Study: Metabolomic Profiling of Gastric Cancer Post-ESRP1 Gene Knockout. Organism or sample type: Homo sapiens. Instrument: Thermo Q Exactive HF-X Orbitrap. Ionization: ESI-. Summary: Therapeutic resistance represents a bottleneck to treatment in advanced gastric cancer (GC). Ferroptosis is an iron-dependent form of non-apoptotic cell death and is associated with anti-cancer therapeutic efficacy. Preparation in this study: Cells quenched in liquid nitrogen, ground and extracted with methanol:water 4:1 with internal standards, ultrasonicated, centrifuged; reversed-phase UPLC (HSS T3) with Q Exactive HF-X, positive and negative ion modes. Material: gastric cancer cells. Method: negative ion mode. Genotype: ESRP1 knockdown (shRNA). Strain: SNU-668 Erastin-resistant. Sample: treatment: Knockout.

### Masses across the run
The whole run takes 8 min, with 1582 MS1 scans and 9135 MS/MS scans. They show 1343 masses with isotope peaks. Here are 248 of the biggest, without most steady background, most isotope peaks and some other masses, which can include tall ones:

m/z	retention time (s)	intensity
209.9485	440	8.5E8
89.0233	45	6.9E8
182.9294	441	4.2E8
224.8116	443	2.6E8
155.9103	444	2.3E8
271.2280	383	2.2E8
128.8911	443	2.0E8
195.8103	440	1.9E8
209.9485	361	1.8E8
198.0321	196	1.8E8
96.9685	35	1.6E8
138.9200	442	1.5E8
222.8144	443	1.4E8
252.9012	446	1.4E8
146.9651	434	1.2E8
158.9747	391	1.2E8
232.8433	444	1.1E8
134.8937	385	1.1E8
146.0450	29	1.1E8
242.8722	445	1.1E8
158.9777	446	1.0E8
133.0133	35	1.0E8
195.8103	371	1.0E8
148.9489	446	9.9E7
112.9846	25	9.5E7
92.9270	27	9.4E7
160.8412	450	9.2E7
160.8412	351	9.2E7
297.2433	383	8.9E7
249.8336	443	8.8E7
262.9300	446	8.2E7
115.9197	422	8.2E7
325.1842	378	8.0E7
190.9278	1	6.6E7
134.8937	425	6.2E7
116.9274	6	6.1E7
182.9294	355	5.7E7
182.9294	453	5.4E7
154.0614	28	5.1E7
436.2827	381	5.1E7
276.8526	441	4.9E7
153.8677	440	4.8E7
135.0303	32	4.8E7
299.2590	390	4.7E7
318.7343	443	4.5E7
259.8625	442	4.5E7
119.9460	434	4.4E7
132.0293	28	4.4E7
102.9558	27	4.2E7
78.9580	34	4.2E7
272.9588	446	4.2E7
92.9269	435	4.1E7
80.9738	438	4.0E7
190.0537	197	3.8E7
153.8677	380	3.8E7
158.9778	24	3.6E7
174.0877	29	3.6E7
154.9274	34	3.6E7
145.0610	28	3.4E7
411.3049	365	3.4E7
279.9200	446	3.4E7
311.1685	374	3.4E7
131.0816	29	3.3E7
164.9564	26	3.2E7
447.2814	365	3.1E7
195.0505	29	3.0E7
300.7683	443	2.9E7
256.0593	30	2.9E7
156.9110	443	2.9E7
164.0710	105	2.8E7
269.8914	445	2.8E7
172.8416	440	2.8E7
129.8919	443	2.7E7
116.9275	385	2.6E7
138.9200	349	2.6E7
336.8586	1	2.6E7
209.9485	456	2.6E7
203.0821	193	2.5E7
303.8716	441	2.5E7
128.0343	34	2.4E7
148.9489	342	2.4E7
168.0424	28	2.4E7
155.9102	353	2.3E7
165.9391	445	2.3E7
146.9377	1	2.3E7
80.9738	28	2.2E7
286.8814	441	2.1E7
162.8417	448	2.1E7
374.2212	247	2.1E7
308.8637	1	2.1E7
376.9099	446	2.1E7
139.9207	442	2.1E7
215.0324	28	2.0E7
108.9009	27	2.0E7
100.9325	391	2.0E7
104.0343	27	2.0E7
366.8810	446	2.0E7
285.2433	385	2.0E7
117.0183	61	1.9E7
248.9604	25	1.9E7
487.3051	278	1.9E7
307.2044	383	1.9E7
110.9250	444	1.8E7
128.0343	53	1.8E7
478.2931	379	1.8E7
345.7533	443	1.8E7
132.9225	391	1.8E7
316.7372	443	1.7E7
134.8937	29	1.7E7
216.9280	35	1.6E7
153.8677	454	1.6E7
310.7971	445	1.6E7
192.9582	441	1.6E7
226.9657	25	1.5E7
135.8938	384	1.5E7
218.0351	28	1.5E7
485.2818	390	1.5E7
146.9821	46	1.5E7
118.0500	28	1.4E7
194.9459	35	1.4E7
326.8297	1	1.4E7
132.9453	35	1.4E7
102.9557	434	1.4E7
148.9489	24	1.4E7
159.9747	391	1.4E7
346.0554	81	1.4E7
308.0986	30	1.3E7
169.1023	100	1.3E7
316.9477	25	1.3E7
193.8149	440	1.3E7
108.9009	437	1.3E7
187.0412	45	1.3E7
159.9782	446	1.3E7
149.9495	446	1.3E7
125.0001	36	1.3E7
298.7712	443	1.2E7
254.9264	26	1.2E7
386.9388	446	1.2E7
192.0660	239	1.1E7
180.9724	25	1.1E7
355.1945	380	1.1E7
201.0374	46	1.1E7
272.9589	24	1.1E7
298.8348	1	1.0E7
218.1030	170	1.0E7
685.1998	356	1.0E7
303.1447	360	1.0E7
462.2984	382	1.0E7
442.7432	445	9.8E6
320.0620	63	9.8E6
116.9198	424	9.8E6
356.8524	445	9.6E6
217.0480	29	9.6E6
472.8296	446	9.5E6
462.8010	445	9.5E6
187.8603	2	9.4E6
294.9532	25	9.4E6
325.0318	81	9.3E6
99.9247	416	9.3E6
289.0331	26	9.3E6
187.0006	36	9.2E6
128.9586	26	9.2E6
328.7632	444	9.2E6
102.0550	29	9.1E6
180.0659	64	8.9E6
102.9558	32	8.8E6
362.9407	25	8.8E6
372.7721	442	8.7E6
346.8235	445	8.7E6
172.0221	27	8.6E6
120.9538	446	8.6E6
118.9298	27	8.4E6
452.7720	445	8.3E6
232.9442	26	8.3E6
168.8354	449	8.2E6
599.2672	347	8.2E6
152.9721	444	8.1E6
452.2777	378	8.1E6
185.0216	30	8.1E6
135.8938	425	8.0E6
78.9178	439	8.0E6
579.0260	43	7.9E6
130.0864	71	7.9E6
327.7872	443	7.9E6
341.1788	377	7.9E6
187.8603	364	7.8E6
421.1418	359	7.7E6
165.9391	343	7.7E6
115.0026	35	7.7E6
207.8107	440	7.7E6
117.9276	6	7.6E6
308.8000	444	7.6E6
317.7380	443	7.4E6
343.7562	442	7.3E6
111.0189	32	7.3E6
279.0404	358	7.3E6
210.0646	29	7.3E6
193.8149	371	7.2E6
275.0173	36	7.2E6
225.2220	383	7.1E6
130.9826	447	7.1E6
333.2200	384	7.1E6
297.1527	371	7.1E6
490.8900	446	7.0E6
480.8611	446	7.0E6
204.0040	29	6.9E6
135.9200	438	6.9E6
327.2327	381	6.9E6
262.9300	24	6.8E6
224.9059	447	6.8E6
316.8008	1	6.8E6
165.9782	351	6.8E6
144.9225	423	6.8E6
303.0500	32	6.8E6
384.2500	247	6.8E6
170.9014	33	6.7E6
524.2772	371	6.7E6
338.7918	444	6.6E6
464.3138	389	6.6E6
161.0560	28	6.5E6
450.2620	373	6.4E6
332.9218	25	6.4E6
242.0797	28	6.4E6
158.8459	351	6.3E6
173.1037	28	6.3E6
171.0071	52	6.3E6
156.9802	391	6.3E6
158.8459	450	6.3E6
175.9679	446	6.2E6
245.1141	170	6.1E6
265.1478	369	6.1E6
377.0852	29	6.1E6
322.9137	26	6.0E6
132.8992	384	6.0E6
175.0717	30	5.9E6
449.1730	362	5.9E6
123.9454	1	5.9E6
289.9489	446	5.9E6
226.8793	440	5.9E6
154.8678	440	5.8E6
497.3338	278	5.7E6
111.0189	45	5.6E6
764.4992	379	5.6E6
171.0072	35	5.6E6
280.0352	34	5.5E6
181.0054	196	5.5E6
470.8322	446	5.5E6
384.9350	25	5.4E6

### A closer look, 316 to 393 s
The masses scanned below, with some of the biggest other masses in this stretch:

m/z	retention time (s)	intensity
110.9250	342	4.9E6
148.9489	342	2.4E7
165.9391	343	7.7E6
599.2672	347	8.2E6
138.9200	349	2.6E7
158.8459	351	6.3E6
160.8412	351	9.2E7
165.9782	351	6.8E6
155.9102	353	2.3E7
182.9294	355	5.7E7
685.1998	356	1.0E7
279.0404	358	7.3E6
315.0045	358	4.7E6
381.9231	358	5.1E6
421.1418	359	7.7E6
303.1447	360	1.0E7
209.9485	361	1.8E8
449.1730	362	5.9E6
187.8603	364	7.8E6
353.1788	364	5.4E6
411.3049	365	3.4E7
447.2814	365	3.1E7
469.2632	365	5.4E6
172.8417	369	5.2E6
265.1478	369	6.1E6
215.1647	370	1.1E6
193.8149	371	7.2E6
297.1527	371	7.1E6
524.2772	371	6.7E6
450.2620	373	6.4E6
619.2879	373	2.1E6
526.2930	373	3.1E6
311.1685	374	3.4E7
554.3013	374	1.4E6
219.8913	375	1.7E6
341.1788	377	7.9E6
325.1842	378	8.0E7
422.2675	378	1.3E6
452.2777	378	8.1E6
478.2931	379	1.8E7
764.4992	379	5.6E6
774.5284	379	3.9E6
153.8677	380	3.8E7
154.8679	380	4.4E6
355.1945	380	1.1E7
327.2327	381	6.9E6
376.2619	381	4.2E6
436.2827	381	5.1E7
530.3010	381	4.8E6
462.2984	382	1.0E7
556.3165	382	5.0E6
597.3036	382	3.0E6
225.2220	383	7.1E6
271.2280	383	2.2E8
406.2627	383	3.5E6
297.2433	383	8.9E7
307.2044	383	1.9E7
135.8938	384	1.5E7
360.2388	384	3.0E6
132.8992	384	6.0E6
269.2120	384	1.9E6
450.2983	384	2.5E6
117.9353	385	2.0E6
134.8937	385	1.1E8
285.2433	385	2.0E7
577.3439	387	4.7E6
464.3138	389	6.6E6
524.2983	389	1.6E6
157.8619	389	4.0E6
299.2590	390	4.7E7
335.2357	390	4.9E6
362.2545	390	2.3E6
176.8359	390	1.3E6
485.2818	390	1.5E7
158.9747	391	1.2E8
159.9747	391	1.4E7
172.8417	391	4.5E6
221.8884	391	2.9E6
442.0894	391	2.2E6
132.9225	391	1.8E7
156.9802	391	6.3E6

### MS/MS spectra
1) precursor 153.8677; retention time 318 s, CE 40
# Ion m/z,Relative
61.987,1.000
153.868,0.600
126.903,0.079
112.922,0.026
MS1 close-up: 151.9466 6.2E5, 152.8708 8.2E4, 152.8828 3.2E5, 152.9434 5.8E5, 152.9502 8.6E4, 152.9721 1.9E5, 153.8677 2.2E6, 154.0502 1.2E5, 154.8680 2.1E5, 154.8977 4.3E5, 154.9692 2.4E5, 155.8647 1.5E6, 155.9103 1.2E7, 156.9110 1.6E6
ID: Likely inorganic or metal-containing ion. (p = 0.80)

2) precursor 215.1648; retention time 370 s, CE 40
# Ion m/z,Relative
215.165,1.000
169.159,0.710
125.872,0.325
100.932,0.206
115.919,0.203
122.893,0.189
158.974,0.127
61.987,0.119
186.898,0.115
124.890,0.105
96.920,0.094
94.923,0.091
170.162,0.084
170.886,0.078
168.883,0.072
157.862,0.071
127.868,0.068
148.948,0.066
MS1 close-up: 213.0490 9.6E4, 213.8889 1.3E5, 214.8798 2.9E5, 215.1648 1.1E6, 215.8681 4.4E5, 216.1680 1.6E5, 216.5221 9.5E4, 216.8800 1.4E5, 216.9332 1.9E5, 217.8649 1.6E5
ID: Ion formula C12H23O3-; adduct and structure open.

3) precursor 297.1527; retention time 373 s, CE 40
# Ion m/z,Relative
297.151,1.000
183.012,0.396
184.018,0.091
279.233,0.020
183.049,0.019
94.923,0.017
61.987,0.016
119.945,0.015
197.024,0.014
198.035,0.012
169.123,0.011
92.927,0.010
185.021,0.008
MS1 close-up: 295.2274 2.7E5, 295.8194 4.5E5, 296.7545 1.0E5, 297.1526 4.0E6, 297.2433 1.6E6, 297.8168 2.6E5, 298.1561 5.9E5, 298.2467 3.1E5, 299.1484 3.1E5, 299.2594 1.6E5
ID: Likely formula C16H26O3S ([M-H]-, ion C16H25O3S-). (p = 0.95). Class: Benzene and substituted derivatives.
Peak assignments:
  297.151 C16H25O3S- precursor
  183.012 C8H7O3S-
Possible structures for C16H26O3S [M-H]- (probability):
  4-decan-2-ylbenzenesulfonic acid, CCCCCCCCC(C)c1ccc(S(=O)(=O)O)cc1 0.23
  4-decan-3-ylbenzenesulfonic acid, CCCCCCCC(CC)c1ccc(S(=O)(=O)O)cc1 0.06
  C10-LAS, CCCCCCC(CCC)c1ccc(S(=O)(=O)O)cc1 0.04
  4-decan-5-ylbenzenesulfonic acid, CCCCCC(CCCC)c1ccc(S(=O)(=O)O)cc1 0.04
  something else 0.63

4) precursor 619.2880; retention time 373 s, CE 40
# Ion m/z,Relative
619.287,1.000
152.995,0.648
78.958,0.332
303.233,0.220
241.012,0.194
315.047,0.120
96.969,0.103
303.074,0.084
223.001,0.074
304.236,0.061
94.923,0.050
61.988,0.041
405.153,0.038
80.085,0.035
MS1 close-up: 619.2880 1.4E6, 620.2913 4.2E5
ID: Lipid: LPI 20:4 (C29H49O12P, [M-H]-).
Peak assignments:
  619.287 C29H48O12P- precursor
  315.047 C9H16O10P-
  152.995 C3H6O5P-
  96.969 H2O4P-
  78.958 O3P-

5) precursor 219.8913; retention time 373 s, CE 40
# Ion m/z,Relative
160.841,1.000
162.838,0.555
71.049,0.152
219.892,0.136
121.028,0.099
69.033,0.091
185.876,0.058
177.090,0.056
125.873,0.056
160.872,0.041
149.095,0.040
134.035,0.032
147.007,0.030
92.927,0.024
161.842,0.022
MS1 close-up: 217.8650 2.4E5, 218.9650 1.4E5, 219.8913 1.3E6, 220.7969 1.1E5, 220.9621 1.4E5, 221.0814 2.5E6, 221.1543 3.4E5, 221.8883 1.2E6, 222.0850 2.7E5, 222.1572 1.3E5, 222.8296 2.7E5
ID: Likely inorganic or metal-containing ion. (p = 0.80)

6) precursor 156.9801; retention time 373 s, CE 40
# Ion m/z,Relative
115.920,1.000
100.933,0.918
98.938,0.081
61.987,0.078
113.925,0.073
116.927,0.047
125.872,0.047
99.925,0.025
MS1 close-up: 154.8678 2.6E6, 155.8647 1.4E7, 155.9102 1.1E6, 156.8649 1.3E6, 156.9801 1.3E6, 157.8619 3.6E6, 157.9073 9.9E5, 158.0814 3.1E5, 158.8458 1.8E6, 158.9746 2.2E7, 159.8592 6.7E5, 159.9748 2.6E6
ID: Likely inorganic or metal-containing ion. (p = 0.80) The spectrum may be mixed.

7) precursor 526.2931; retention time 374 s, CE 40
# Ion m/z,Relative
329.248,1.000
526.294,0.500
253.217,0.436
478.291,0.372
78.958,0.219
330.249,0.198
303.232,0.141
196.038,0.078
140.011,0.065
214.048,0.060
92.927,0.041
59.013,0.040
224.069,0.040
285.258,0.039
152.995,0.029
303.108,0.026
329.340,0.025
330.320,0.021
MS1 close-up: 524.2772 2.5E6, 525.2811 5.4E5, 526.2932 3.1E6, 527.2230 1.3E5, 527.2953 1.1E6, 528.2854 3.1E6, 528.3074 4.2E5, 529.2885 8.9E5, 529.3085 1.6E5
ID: Lipid: LPE 22:5 (C27H46NO7P, [M-H]-). Double-bond position and branching are not determined.
Peak assignments:
  526.294 C27H45NO7P- precursor
  140.011 C2H7NO4P-
  78.958 O3P-
  59.013 C2H3O2-

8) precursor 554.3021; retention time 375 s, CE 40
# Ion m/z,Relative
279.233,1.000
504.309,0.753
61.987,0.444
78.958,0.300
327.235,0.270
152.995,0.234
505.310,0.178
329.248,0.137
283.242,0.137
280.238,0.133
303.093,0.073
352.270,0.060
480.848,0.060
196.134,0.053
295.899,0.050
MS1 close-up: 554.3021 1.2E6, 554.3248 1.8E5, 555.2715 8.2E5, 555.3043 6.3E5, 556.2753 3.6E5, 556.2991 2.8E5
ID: Ion formula probably C26H50ClNO7P-. A better scan would help confirm this.

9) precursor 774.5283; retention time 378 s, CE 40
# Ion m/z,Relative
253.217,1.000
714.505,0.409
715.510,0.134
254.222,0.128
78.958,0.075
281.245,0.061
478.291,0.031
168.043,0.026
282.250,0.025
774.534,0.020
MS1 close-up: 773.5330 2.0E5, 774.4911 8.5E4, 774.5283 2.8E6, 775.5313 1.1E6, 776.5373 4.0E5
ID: Lipid: PC 16:1_16:1 (C40H76NO8P, [M+HCOO]-). Chain lengths come from the fragments; sn-positions and double-bond positions are open.
Peak assignments:
  714.505 C39H73NO8P- loss of C2H4O2
  78.958 O3P-

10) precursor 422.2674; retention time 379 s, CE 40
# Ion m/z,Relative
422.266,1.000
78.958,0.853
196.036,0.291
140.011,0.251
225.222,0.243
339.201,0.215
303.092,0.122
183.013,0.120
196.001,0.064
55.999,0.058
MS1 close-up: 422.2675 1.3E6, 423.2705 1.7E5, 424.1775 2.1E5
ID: Ion formula C20H41NO6P-; adduct and structure open. (p = 1.00). Class: Glycerophospholipids.
Peak assignments:
  422.266 C20H41NO6P- precursor
  225.222 C15H29O-
  196.036 C5H11NO5P-
  196.001 C4H7NO6P-
  140.011 C2H7NO4P-
  78.958 O3P-

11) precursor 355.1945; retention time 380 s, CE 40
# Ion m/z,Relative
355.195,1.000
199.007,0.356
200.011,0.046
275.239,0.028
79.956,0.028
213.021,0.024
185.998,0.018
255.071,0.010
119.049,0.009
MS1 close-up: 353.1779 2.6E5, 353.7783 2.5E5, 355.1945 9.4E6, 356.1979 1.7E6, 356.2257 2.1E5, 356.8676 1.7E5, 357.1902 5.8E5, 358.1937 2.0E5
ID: Likely formula C19H32O4S ([M-H]-, ion C19H31O4S-). (p = 0.94).
Peak assignments:
  355.195 C19H31O4S- precursor
  213.021 C9H9O4S-
  199.007 C8H7O4S-

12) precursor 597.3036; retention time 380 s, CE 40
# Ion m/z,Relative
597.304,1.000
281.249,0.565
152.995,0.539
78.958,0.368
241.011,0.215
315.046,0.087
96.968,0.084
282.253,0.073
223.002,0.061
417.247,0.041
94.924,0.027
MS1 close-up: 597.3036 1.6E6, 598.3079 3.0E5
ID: LPI 18:1, C27H51O12P, [M-H]- (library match). Double-bond position and branching are not determined. Belongs to lysophosphatidylinositol.
Peak assignments:
  597.304 C27H50O12P- precursor
  417.247 C21H37O8-
  315.046 C9H16O10P-
  152.995 C3H6O5P-
  78.958 O3P-

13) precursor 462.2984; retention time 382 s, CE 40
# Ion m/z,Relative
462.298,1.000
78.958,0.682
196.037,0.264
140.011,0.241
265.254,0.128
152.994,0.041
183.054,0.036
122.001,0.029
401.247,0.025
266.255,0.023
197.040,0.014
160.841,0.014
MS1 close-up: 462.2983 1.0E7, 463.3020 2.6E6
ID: Likely formula C23H46NO6P ([M-H]-, ion C23H45NO6P-). (p = 1.00). Class: Glycerophospholipids.
Peak assignments:
  462.298 C23H45NO6P- precursor
  196.037 C5H11NO5P-
  152.994 C3H6O5P-
  140.011 C2H7NO4P-
  122.001 C2H5NO3P-
  78.958 O3P-

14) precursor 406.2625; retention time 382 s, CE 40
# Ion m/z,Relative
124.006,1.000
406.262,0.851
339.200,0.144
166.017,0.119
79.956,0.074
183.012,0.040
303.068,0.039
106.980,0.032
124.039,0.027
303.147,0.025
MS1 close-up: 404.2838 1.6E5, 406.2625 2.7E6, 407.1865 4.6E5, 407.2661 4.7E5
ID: Likely formula C20H41NO5S ([M-H]-, ion C20H40NO5S-). (p = 0.98). Class: Fatty Acyls.
Peak assignments:
  406.262 C20H40NO5S- precursor
  166.017 C4H8NO4S-
  124.006 C2H6NO3S-
Possible structures for C20H41NO5S [M-H]- (probability):
  CCCCCCCCCCCCCCCC(O)CC(=O)NCCS(=O)(=O)O (in silico) 0.23
  something else 0.77

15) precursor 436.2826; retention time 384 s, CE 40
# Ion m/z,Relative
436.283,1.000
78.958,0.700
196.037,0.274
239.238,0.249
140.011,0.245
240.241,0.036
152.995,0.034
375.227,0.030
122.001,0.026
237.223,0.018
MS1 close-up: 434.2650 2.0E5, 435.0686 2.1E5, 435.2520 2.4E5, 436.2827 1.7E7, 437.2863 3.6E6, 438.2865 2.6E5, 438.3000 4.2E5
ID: Ion formula C21H43NO6P-; adduct and structure open. (p = 1.00). Class: Glycerophospholipids.
Peak assignments:
  436.283 C21H43NO6P- precursor
  375.227 C19H36O5P- loss of C2H7NO
  196.037 C5H11NO5P-
  152.995 C3H6O5P-
  140.011 C2H7NO4P-
  78.958 O3P-

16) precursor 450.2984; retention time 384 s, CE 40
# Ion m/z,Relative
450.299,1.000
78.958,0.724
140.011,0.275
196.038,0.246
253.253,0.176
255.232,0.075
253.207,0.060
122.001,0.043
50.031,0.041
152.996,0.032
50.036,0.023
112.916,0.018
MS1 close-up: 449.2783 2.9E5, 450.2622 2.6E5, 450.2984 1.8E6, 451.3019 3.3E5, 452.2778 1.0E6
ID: Ion formula C22H45NO6P-; adduct and structure open. (p = 1.00).
Peak assignments:
  450.299 C22H45NO6P- precursor
  255.232 C16H31O2-
  196.038 C5H11NO5P-
  140.011 C2H7NO4P-
  122.001 C2H5NO3P-
  78.958 O3P-

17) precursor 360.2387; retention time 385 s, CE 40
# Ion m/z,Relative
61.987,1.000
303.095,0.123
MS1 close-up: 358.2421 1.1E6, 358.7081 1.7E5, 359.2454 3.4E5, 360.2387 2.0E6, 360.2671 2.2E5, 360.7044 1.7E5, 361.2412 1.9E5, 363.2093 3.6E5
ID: Ion formula probably C19H36NO3S-. What was isolated is the M+2 isotope of that ion. (p = 0.77)

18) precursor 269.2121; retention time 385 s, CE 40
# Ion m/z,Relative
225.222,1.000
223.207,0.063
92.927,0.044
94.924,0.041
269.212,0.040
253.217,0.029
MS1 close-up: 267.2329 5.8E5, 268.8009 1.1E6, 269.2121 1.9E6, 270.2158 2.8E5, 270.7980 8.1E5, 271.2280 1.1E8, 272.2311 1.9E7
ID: Ion formula C16H29O3-; adduct and structure open. (p = 0.98).
Peak assignments:
  269.212 C16H29O3- precursor
  225.222 C15H29O- loss of CO2

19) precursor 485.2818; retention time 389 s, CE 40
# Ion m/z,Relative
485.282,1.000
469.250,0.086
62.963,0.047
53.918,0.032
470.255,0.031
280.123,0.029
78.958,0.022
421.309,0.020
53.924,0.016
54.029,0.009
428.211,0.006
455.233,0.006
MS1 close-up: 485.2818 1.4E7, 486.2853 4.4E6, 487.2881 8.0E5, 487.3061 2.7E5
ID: Ion formula probably C29H42O4P-.

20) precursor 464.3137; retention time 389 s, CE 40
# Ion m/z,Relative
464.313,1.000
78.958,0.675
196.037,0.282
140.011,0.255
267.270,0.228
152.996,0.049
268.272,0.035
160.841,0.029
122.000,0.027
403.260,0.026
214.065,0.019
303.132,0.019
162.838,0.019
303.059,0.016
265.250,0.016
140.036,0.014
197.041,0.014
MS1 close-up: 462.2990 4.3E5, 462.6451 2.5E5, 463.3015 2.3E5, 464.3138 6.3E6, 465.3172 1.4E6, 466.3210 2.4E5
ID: Ion formula C23H47NO6P-; adduct and structure open. (p = 1.00). Class: Glycerophospholipids.
Peak assignments:
  464.313 C23H47NO6P- precursor
  196.037 C5H11NO5P-
  140.011 C2H7NO4P-
  122.000 C2H5NO3P-
  78.958 O3P-

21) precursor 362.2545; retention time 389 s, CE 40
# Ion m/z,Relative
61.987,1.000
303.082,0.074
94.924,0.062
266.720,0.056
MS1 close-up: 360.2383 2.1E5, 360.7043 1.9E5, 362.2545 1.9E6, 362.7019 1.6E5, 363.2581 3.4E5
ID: Ion formula C18H36NO6-; adduct and structure open. (p = 0.93)

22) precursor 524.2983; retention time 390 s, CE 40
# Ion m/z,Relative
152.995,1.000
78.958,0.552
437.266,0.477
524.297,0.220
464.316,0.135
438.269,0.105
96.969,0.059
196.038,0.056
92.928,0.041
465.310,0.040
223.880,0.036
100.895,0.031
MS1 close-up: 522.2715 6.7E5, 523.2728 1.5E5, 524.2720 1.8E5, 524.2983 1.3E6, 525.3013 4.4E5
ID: Ion formula C24H47NO9P-; adduct and structure open. (p = 1.00). Class: Glycerophospholipids.
Peak assignments:
  524.297 C24H47NO9P- precursor
  437.266 C21H42O7P- loss of C3H5NO2
  196.038 C5H11NO5P-
  152.995 C3H6O5P-
  96.969 H2O4P-
  78.958 O3P-

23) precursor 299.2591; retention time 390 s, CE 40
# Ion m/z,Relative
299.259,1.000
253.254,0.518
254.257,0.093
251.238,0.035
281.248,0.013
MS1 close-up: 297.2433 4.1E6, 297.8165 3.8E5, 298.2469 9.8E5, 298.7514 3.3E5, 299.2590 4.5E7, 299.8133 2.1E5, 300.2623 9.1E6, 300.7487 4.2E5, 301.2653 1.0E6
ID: Ion formula C18H35O3-; adduct and structure open. A better scan would help confirm this.

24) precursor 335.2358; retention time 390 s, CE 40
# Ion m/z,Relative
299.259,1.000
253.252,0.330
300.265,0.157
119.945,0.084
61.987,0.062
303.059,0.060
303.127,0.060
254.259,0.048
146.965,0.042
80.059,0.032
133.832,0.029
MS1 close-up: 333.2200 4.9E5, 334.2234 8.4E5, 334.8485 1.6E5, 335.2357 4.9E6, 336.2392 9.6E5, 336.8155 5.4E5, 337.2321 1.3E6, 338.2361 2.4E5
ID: Appears at about the same time as scan 23, and the two masses fit one molecule, C18H36O3, as [M-H]- there and [M+Cl]- here. The ion is then C18H36ClO3-.

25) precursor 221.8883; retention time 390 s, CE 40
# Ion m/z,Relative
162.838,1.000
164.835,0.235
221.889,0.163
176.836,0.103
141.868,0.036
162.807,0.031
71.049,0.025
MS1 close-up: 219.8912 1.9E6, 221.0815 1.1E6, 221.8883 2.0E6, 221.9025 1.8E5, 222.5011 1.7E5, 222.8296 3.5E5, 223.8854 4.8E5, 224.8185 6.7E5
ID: Likely inorganic or metal-containing ion. (p = 0.80)

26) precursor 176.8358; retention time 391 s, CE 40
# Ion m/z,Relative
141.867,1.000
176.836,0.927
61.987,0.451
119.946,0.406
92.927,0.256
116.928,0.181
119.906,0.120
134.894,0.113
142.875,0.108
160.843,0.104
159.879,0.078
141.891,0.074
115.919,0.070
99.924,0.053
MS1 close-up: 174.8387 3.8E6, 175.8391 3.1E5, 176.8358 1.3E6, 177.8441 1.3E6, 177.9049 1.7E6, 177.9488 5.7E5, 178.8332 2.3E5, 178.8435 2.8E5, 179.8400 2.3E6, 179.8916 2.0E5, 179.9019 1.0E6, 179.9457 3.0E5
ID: Likely inorganic or metal-containing ion. (p = 0.80)

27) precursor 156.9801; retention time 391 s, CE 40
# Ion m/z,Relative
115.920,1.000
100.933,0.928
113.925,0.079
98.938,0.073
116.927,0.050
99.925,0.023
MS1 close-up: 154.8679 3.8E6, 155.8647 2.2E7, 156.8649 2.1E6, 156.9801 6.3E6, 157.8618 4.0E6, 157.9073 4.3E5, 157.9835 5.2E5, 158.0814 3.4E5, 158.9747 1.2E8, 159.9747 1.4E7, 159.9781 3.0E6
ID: Likely inorganic or metal-containing ion. (p = 0.80)

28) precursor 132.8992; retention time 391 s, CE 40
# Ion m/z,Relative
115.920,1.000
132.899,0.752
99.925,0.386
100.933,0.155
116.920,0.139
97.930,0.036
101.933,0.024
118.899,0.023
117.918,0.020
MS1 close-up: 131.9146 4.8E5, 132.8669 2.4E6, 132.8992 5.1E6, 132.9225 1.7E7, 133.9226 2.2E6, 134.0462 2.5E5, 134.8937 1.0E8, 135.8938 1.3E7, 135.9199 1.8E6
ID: Likely inorganic or metal-containing ion. (p = 0.80) The spectrum may be mixed.

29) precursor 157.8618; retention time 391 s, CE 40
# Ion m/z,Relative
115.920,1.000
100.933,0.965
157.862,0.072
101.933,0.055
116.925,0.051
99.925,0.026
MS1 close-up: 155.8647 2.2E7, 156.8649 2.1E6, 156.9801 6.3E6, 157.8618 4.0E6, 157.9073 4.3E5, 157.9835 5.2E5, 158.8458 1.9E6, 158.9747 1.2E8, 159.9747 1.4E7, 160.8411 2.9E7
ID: Likely inorganic or metal-containing ion. (p = 0.80)

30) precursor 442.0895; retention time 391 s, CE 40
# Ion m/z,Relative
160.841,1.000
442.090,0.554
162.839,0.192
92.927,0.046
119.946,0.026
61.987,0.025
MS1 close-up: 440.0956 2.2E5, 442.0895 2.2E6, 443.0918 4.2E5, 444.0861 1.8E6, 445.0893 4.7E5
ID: Likely inorganic or metal-containing ion. (p = 0.80)

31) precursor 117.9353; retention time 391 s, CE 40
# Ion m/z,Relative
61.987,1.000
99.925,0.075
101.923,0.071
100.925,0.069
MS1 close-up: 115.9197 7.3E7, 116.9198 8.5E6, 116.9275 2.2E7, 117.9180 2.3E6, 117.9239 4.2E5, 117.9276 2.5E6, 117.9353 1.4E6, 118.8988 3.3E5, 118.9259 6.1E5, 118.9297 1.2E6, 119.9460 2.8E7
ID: Likely inorganic or metal-containing ion. (p = 0.80) The spectrum may be mixed.

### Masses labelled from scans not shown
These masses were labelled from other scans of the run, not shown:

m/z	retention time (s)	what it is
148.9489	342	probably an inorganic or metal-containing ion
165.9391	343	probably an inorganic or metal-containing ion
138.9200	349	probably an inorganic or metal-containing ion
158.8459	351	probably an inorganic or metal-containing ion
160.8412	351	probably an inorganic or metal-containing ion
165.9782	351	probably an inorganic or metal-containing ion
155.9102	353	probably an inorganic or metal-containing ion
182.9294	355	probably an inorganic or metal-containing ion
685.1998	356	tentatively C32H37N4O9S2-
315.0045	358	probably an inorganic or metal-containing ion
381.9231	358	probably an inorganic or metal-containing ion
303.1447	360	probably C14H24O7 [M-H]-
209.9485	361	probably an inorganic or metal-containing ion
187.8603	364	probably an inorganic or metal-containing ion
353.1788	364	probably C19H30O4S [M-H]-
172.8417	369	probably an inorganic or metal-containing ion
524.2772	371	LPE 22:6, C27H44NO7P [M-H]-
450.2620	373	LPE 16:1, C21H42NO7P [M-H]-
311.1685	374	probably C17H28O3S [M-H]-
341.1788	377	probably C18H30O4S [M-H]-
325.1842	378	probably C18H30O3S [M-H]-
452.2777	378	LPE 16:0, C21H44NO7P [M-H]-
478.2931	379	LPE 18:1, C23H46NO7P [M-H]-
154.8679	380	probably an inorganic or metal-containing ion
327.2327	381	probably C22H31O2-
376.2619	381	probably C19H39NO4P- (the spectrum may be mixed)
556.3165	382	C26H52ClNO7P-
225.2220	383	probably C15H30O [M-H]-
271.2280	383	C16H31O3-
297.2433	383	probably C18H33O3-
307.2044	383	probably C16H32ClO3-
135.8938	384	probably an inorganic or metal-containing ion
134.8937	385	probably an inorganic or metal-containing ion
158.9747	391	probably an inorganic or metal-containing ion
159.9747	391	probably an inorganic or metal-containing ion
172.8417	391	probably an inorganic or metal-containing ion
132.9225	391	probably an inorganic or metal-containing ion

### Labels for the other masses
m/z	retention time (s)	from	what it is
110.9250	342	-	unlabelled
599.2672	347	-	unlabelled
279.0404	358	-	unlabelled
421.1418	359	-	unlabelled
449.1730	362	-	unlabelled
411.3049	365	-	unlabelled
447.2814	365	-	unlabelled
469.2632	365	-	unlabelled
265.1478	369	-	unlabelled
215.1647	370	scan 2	probably C12H23O3-
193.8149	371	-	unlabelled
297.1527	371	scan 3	probably C16H26O3S [M-H]-
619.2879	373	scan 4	LPI 20:4, C29H49O12P [M-H]-
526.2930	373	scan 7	LPE 22:5, C27H46NO7P [M-H]-
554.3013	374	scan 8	tentatively C26H50ClNO7P-
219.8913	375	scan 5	probably an inorganic or metal-containing ion
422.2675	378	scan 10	C20H41NO6P-
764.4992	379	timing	probably [M+Cl]- of the molecule that gives 774.5284 (PC 16:1_16:1)
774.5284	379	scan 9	PC 16:1_16:1, C40H76NO8P [M+HCOO]-
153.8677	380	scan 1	probably an inorganic or metal-containing ion
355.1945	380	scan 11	probably C19H32O4S [M-H]-
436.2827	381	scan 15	C21H43NO6P-
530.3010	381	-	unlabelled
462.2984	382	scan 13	probably C23H46NO6P [M-H]-
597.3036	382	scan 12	putatively LPI 18:1, C27H51O12P [M-H]-
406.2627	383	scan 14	probably C20H41NO5S [M-H]-
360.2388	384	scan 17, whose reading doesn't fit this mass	unlabelled
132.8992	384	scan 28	probably an inorganic or metal-containing ion
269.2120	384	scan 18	C16H29O3-
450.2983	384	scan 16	C22H45NO6P-
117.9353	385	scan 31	probably an inorganic or metal-containing ion
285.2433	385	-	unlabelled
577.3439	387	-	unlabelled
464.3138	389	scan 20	C23H47NO6P-
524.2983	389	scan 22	C24H47NO9P-
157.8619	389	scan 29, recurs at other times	probably an inorganic or metal-containing ion (perhaps background, or a peak's tail)
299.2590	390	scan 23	probably C18H35O3-, which with 335.2357 and 362.2545 fits [M-H]- of C18H36O3
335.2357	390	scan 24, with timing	probably [M+Cl]- of the molecule that gives 299.2590 (C18H36O3)
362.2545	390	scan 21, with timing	probably [M+NO3]- of the molecule that gives 299.2590 (C18H36O3)
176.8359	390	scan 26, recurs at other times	probably an inorganic or metal-containing ion (perhaps background, or a peak's tail)
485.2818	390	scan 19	tentatively C29H42O4P-
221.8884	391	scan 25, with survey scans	probably an isotope peak of 219.8913
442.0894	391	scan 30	probably an inorganic or metal-containing ion
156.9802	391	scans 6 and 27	probably an inorganic or metal-containing ion

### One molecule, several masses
- At 379 s, 2 masses probably come from one molecule, PC 16:1_16:1 (C40H76NO8P): 774.5284 [M+HCOO]- and 764.4992 [M+Cl]-.
- At 390 s, 3 masses probably come from one molecule, C18H36O3: 299.2590 [M-H]-, 335.2357 [M+Cl]- and 362.2545 [M+NO3]-.